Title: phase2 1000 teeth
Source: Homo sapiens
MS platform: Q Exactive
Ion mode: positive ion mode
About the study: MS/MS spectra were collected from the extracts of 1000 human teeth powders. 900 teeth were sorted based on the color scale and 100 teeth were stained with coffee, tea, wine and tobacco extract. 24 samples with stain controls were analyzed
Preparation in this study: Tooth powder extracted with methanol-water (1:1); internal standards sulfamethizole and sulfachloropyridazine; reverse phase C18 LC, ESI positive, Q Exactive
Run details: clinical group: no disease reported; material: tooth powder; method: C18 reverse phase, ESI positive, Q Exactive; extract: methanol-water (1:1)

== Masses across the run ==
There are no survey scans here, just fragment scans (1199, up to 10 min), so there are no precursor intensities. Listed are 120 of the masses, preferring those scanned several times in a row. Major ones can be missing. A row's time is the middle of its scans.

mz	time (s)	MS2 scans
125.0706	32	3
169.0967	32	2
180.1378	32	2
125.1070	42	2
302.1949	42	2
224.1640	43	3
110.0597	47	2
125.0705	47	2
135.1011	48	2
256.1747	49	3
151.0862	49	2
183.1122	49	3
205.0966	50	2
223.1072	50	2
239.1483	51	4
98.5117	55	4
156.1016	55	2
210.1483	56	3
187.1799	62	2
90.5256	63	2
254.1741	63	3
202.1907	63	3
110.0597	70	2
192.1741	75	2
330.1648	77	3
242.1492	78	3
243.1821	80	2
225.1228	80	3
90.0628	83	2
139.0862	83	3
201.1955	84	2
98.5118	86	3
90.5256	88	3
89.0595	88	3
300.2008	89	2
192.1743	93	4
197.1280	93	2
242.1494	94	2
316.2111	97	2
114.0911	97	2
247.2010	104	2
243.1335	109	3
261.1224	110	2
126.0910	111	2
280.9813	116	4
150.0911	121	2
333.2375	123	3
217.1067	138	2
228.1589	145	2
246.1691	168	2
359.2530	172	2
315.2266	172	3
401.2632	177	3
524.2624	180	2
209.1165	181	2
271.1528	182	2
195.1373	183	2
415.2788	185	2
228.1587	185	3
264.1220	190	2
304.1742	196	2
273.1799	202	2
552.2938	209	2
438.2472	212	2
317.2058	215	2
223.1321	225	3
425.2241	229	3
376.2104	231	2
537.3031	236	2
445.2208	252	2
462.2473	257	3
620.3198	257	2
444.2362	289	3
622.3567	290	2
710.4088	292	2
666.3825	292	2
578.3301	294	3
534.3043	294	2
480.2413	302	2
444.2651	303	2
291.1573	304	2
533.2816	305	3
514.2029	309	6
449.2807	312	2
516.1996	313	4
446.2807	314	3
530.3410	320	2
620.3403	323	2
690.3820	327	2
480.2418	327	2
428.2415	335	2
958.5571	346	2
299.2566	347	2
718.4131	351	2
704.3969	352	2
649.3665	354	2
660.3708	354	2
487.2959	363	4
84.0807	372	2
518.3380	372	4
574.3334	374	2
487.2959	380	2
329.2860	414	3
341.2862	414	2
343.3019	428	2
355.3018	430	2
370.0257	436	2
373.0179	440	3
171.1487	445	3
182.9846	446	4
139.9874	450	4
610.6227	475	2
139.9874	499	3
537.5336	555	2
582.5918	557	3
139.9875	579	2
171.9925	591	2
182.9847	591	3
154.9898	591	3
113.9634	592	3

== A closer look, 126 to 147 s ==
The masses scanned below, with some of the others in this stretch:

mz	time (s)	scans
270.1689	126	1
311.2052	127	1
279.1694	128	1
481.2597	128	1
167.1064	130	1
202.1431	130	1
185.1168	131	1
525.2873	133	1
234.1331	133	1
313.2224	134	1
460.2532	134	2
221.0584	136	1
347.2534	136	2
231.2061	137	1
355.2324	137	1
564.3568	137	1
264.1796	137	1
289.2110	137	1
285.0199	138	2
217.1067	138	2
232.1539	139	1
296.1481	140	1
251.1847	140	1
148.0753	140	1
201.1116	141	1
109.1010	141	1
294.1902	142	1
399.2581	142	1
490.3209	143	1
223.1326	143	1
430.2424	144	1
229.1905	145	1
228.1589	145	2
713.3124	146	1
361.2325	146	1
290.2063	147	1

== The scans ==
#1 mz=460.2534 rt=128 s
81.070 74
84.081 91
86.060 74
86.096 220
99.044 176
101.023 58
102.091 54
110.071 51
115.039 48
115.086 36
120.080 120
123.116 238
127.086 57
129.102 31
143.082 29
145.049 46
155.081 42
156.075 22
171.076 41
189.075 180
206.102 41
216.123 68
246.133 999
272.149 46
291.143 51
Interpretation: Likely formula C22H37NO9 ([M+H]+, ion C22H38NO9+).
Annotated peaks:
- 81.070 = C6H9+
- 84.081 = C5H10N+
- 86.060 = C4H8NO+
- 86.096 = C5H12N+
- 99.044 = C5H7O2+
- 101.023 = C4H5O3+
- 102.091 = C5H12NO+
- 115.039 = C5H7O3+
- 120.080 = C8H10N+
- 123.116 = C9H15+
- 145.049 = C6H9O4+
- 189.075 = C8H13O5+
- 206.102 = C8H16NO5+
- 216.123 = C10H18NO4+
- 246.133 = C11H20NO5+
- 272.149 = C13H22NO5+
- 291.143 = C13H23O7+
Structure candidates for C22H37NO9 [M+H]+, most likely first:
- COC(=O)CCC(=O)OC1CC(C)(C)N(CCOC(=O)CCC(=O)OCCO)C(C)(C)C1 (in silico) (0.20)
- none of these (0.80)

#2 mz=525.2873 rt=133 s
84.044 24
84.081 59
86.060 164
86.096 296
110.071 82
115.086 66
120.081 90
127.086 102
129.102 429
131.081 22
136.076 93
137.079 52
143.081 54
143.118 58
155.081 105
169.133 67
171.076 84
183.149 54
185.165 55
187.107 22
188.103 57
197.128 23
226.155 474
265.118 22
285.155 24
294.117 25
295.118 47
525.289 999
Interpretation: Low-mass fragments fit 171.076 C7H11N2O3+, 169.133 C9H17N2O+, 155.081 C7H11N2O2+, 143.118 C7H15N2O+, 143.081 C6H11N2O2+, 136.076 C8H10NO+, 129.102 C6H13N2O+, 127.086 C6H11N2O+, 120.081 C8H10N+, 115.086 C5H11N2O+, 110.071 C5H8N3+, 86.096 C5H12N+, 86.060 C4H8NO+, 84.081 C5H10N+, 84.044 C4H6NO+. Candidate ion formulas, none certain: C29H41N4O3S+ 0.17. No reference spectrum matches.

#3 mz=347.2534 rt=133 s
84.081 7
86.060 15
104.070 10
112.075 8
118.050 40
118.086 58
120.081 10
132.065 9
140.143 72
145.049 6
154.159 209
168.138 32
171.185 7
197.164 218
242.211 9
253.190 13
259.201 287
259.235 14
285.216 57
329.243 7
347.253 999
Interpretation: Likely formula C17H34N2O5 ([M+H]+, ion C17H35N2O5+). This scan alone may not settle the call.
Annotated peaks:
- 86.060 = C4H8NO+
- 118.050 = C4H8NO3+
- 118.086 = C5H12NO2+
- 140.143 = C9H18N+
- 154.159 = C10H20N+
- 168.138 = C10H18NO+
- 197.164 = C11H21N2O+
- 253.190 = C14H25N2O2+
- 259.201 = C13H27N2O3+ (loss of C4H8O2)
- 285.216 = C15H29N2O3+ (loss of C2H6O2)
- 347.253 = C17H35N2O5+ precursor

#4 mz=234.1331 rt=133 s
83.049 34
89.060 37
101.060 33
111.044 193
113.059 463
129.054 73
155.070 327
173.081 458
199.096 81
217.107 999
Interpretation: The ion is C10H20NO5+.
Annotated peaks:
- 111.044 = C6H7O2+
- 113.059 = C6H9O2+
- 129.054 = C6H9O3+
- 155.070 = C8H11O3+
- 173.081 = C8H13O4+ (loss of C2H7NO)
- 199.096 = C10H15O4+ (loss of H2O + NH3)
- 217.107 = C10H17O5+ (loss of NH3)

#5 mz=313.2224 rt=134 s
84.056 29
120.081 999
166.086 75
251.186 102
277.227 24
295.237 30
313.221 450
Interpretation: Candidate ion formulas, none certain: C15H29N4O3+ 0.75. If right, neutral C15H28N4O3, [M+H]+. If C15H29N4O3+: assigned ions: 251.186 C13H23N4O+, 166.086 C9H12NO2+, 120.081 C8H10N+. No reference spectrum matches.

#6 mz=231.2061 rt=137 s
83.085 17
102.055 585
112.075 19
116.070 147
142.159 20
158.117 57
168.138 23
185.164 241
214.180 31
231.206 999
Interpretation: The ion is C12H27N2O2+.
Annotated peaks:
- 102.055 = C4H8NO2+
- 116.070 = C5H10NO2+
- 158.117 = C8H16NO2+ (loss of C4H11N)
- 185.164 = C10H21N2O+ (loss of C2H6O)
- 214.180 = C12H24NO2+ (loss of NH3)
- 231.206 = C12H27N2O2+ precursor

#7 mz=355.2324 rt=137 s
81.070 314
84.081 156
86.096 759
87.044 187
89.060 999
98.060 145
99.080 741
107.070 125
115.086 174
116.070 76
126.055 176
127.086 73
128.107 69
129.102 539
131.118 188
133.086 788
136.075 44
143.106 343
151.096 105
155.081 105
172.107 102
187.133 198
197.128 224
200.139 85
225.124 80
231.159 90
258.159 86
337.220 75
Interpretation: C17H31N4O4+ fits the precursor's mass; [M+H]+ of C17H30N4O4. Structure not assigned.
Annotated peaks:
- 81.070 = C6H9+
- 84.081 = C5H10N+
- 86.096 = C5H12N+
- 87.044 = C4H7O2+
- 98.060 = C5H8NO+
- 99.080 = C6H11O+
- 107.070 = C4H11O3+
- 115.086 = C5H11N2O+
- 116.070 = C5H10NO2+
- 126.055 = C6H8NO2+
- 127.086 = C6H11N2O+
- 128.107 = C7H14NO+
- 129.102 = C6H13N2O+
- 131.118 = C6H15N2O+
- 136.075 = C8H10NO+
- 143.106 = C8H15O2+
- 151.096 = C6H15O4+
- 155.081 = C7H11N2O2+
- 172.107 = C7H14N3O2+
- 187.133 = C10H19O3+
- 197.128 = C10H17N2O2+
- 200.139 = C9H18N3O2+
- 225.124 = C11H17N2O3+
- 231.159 = C12H23O4+
- 258.159 = C15H20N3O+

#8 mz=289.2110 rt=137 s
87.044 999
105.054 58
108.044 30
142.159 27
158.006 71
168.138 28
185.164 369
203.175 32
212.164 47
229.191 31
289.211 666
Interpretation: Likely formula C14H28N2O4 ([M+H]+, ion C14H29N2O4+). Likely class: Carboxylic acids and derivatives.
Annotated peaks:
- 87.044 = C4H7O2+
- 105.054 = C4H9O3+
- 185.164 = C10H21N2O+
- 212.164 = C12H22NO2+ (loss of C2H7NO2)
- 289.211 = C14H29N2O4+ precursor
Structure candidates for C14H28N2O4 [M+H]+, most likely first:
- CC(=O)OCCOC(=O)NCCCCCCCCCN (in silico) (0.16)
- none of these (0.84)

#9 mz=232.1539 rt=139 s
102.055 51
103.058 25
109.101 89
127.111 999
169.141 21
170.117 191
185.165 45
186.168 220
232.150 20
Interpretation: The ion is C11H22NO4+. Likely class: Carboxylic acids and derivatives.
Annotated peaks:
- 102.055 = C4H8NO2+
- 109.101 = C8H13+
- 127.111 = C8H15O+
- 170.117 = C9H16NO2+ (loss of C2H6O2)

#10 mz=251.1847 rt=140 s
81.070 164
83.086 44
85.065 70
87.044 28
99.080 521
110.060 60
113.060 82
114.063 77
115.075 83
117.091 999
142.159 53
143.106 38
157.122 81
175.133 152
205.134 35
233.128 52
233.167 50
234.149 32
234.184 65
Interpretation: Likely formula C12H26O5 ([M+H]+, ion C12H27O5+).
Annotated peaks:
- 81.070 = C6H9+
- 83.086 = C6H11+
- 85.065 = C5H9O+
- 99.080 = C6H11O+
- 113.060 = C6H9O2+
- 115.075 = C6H11O2+
- 117.091 = C6H13O2+
- 157.122 = C9H17O2+
- 175.133 = C9H19O3+ (loss of C3H8O2)
Structure candidates for C12H26O5 [M+H]+, most likely first:
- 2,2'-(Oxydimethanediyl)bis(2-ethylpropane-1,3-diol), CCC(CO)(CO)COCC(CC)(CO)CO (0.06)
- CCC(CO)(COCC(C)O)COCC(C)O (in silico) (0.06)
- none of these (0.88)

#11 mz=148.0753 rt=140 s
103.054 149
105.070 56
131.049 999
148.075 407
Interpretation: The ion is C9H10NO+. Likely class: Cinnamic acids and derivatives.
Annotated peaks:
- 103.054 = C8H7+ (loss of CH3NO)
- 105.070 = C8H9+ (loss of HNCO)
- 131.049 = C9H7O+ (loss of NH3)
- 148.075 = C9H10NO+ precursor

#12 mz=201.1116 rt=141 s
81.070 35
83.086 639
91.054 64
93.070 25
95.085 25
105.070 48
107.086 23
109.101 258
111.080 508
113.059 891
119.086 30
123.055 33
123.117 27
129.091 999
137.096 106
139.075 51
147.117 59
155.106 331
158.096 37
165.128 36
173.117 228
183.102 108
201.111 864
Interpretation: The ion is C10H17O4+.
Annotated peaks:
- 83.086 = C6H11+
- 91.054 = C7H7+
- 105.070 = C8H9+
- 109.101 = C8H13+ (loss of C2H4O4)
- 111.080 = C7H11O+ (loss of C3H6O3)
- 113.059 = C6H9O2+ (loss of C4H8O2)
- 129.091 = C7H13O2+ (loss of C3H4O2)
- 137.096 = C9H13O+ (loss of CH2O2 + H2O)
- 139.075 = C8H11O2+ (loss of C2H6O2)
- 155.106 = C9H15O2+ (loss of CH2O2)
- 173.117 = C9H17O3+ (loss of CO)
- 183.102 = C10H15O3+ (loss of H2O)
- 201.111 = C10H17O4+ precursor

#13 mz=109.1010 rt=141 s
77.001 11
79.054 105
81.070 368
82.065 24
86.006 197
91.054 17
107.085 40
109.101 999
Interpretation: The ion is C8H13+. May be an in-source fragment.
Annotated peaks:
- 79.054 = C6H7+ (loss of C2H6)
- 81.070 = C6H9+ (loss of C2H4)
- 109.101 = C8H13+ precursor

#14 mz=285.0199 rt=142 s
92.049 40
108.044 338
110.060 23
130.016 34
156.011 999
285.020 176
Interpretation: [M+H]+, C10H9ClN4O2S, Nc1ccc(S(=O)(=O)Nc2ccc(Cl)nn2)cc1, Sulfachloropyridazine [level 2]. Belongs to Benzenoids / Benzene and substituted derivatives.
Annotated peaks:
- 92.049 = C6H6N+ from *c1ccc(N)cc1
- 108.044 = C6H6NO+
- 110.060 = C6H8NO+
- 130.016 = C4H5ClN3+ from *Nc1ccc(Cl)nn1
- 156.011 = C6H6NO2S+ from *S(=O)(=O)c1ccc(N)cc1
- 285.020 = C10H10ClN4O2S+ precursor

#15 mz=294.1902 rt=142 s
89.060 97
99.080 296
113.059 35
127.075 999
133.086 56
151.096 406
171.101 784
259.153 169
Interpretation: Likely formula C13H24O6 ([M+NH4]+, ion C13H28NO6+).
Annotated peaks:
- 89.060 = C4H9O2+
- 99.080 = C6H11O+
- 127.075 = C7H11O2+
- 133.086 = C6H13O3+
- 151.096 = C6H15O4+
- 259.153 = C13H23O5+ (loss of H2O + NH3)
Structure candidates for C13H24O6 [M+NH4]+, most likely first:
- CC(=O)CCCCC(=O)OCCOCCOCCO (in silico) (0.17)
- none of these (0.83)

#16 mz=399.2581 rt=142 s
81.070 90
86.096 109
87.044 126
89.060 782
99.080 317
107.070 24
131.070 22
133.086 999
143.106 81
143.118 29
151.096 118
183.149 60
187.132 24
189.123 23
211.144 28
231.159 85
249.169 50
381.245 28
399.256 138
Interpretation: Low-mass fragments fit 151.096 C6H15O4+, 143.106 C8H15O2+, 133.086 C6H13O3+, 99.080 C6H11O+, 89.060 C4H9O2+, 87.044 C4H7O2+, 86.096 C5H12N+, 81.070 C6H9+. Candidate ion formulas, none certain: C19H35N4O5+ 0.11. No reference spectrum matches.

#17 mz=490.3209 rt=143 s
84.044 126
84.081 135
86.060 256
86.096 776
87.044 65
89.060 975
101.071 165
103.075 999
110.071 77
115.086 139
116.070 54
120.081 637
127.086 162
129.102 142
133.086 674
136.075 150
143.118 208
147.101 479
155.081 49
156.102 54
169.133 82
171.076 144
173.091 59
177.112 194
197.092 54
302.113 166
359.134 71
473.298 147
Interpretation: Low-mass fragments fit 173.091 C7H13N2O3+, 171.076 C7H11N2O3+, 169.133 C9H17N2O+, 156.102 C8H14NO2+, 147.101 C7H15O3+, 143.118 C7H15N2O+, 136.075 C8H10NO+, 133.086 C6H13O3+, 129.102 C6H13N2O+, 127.086 C6H11N2O+, 120.081 C8H10N+, 116.070 C5H10NO2+, 115.086 C5H11N2O+, 110.071 C5H8N3+, 103.075 C5H11O2+, 101.071 C4H9N2O+, 89.060 C4H9O2+, 87.044 C4H7O2+, 86.096 C5H12N+, 86.060 C4H8NO+, 84.081 C5H10N+, 84.044 C4H6NO+. Candidate ion formulas, none certain: C22H44N5O7+ 0.32. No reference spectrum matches.

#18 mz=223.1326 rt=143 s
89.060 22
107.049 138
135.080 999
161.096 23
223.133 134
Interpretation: The ion is C13H19O3+.
Annotated peaks:
- 107.049 = C7H7O+
- 135.080 = C9H11O+ (loss of C4H8O2)
- 223.133 = C13H19O3+ precursor

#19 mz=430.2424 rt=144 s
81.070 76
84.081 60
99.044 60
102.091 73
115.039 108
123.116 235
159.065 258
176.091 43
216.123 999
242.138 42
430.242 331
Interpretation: The ion is C21H36NO8+. Likely class: Carboxylic acids and derivatives.
Annotated peaks:
- 81.070 = C6H9+
- 84.081 = C5H10N+
- 99.044 = C5H7O2+
- 102.091 = C5H12NO+
- 115.039 = C5H7O3+
- 123.116 = C9H15+
- 159.065 = C7H11O4+
- 176.091 = C7H14NO4+
- 216.123 = C10H18NO4+
- 242.138 = C12H20NO4+
- 430.242 = C21H36NO8+ precursor

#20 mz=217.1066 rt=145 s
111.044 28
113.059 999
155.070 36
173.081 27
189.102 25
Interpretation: Tentatively Lactone G (AA-DEG), O=C1CCCCC(=O)OCCOCCO1 (C10H16O5, [M+H]+). This scan alone may not settle the call.
Annotated peaks:
- 113.059 = C6H9O2+
Structure candidates for C10H16O5 [M+H]+, most likely first:
- Lactone G (AA-DEG), O=C1CCCCC(=O)OCCOCCO1 (0.53)
- none of these (0.47)

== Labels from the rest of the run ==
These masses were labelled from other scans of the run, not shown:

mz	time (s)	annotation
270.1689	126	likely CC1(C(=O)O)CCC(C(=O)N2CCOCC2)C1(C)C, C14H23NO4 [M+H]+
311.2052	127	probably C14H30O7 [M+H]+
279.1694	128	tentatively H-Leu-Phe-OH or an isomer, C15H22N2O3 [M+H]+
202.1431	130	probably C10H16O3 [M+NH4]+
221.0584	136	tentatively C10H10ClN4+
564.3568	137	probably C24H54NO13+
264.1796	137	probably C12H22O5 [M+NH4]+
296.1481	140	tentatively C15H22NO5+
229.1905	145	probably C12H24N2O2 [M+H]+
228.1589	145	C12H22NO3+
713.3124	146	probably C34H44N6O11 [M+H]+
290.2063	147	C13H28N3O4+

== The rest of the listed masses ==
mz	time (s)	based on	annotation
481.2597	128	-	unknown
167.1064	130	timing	probably [M+H-H2O]+ of the molecule that gives 202.1431 (C10H16O3)
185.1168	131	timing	probably [M+H]+ of the molecule that gives 202.1431 (C10H16O3)
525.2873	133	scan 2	unknown
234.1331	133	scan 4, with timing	probably [M+NH4]+ of the molecule that gives 217.1067 (tentatively Lactone G (AA-DEG)), usually a lab contaminant
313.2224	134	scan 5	unknown
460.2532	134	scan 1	probably C22H37NO9 [M+H]+
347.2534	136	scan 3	probably C17H34N2O5 [M+H]+
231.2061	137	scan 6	C12H27N2O2+
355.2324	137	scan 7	probably C17H30N4O4 [M+H]+
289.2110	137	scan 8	probably C14H28N2O4 [M+H]+
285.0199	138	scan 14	putatively Sulfachloropyridazine, C10H9ClN4O2S [M+H]+, often an added standard
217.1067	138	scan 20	tentatively Lactone G (AA-DEG), C10H16O5 [M+H]+, usually a lab contaminant
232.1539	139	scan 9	C11H22NO4+
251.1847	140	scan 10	probably C12H26O5 [M+H]+
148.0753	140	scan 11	C9H10NO+
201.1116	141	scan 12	C10H17O4+
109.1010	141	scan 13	C8H13+
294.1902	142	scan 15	probably C13H24O6 [M+NH4]+
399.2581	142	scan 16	unknown
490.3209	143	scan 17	unknown
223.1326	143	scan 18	C13H19O3+
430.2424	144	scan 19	C21H36NO8+
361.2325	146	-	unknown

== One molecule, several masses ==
- At 130 s, 3 masses probably come from one molecule, C10H16O3: 202.1431 [M+NH4]+, 185.1168 [M+H]+ and 167.1064 [M+H-H2O]+.
- At 138 s, 2 masses probably come from one molecule, tentatively Lactone G (AA-DEG) (C10H16O5), usually a lab contaminant: 217.1067 [M+H]+ and 234.1331 [M+NH4]+.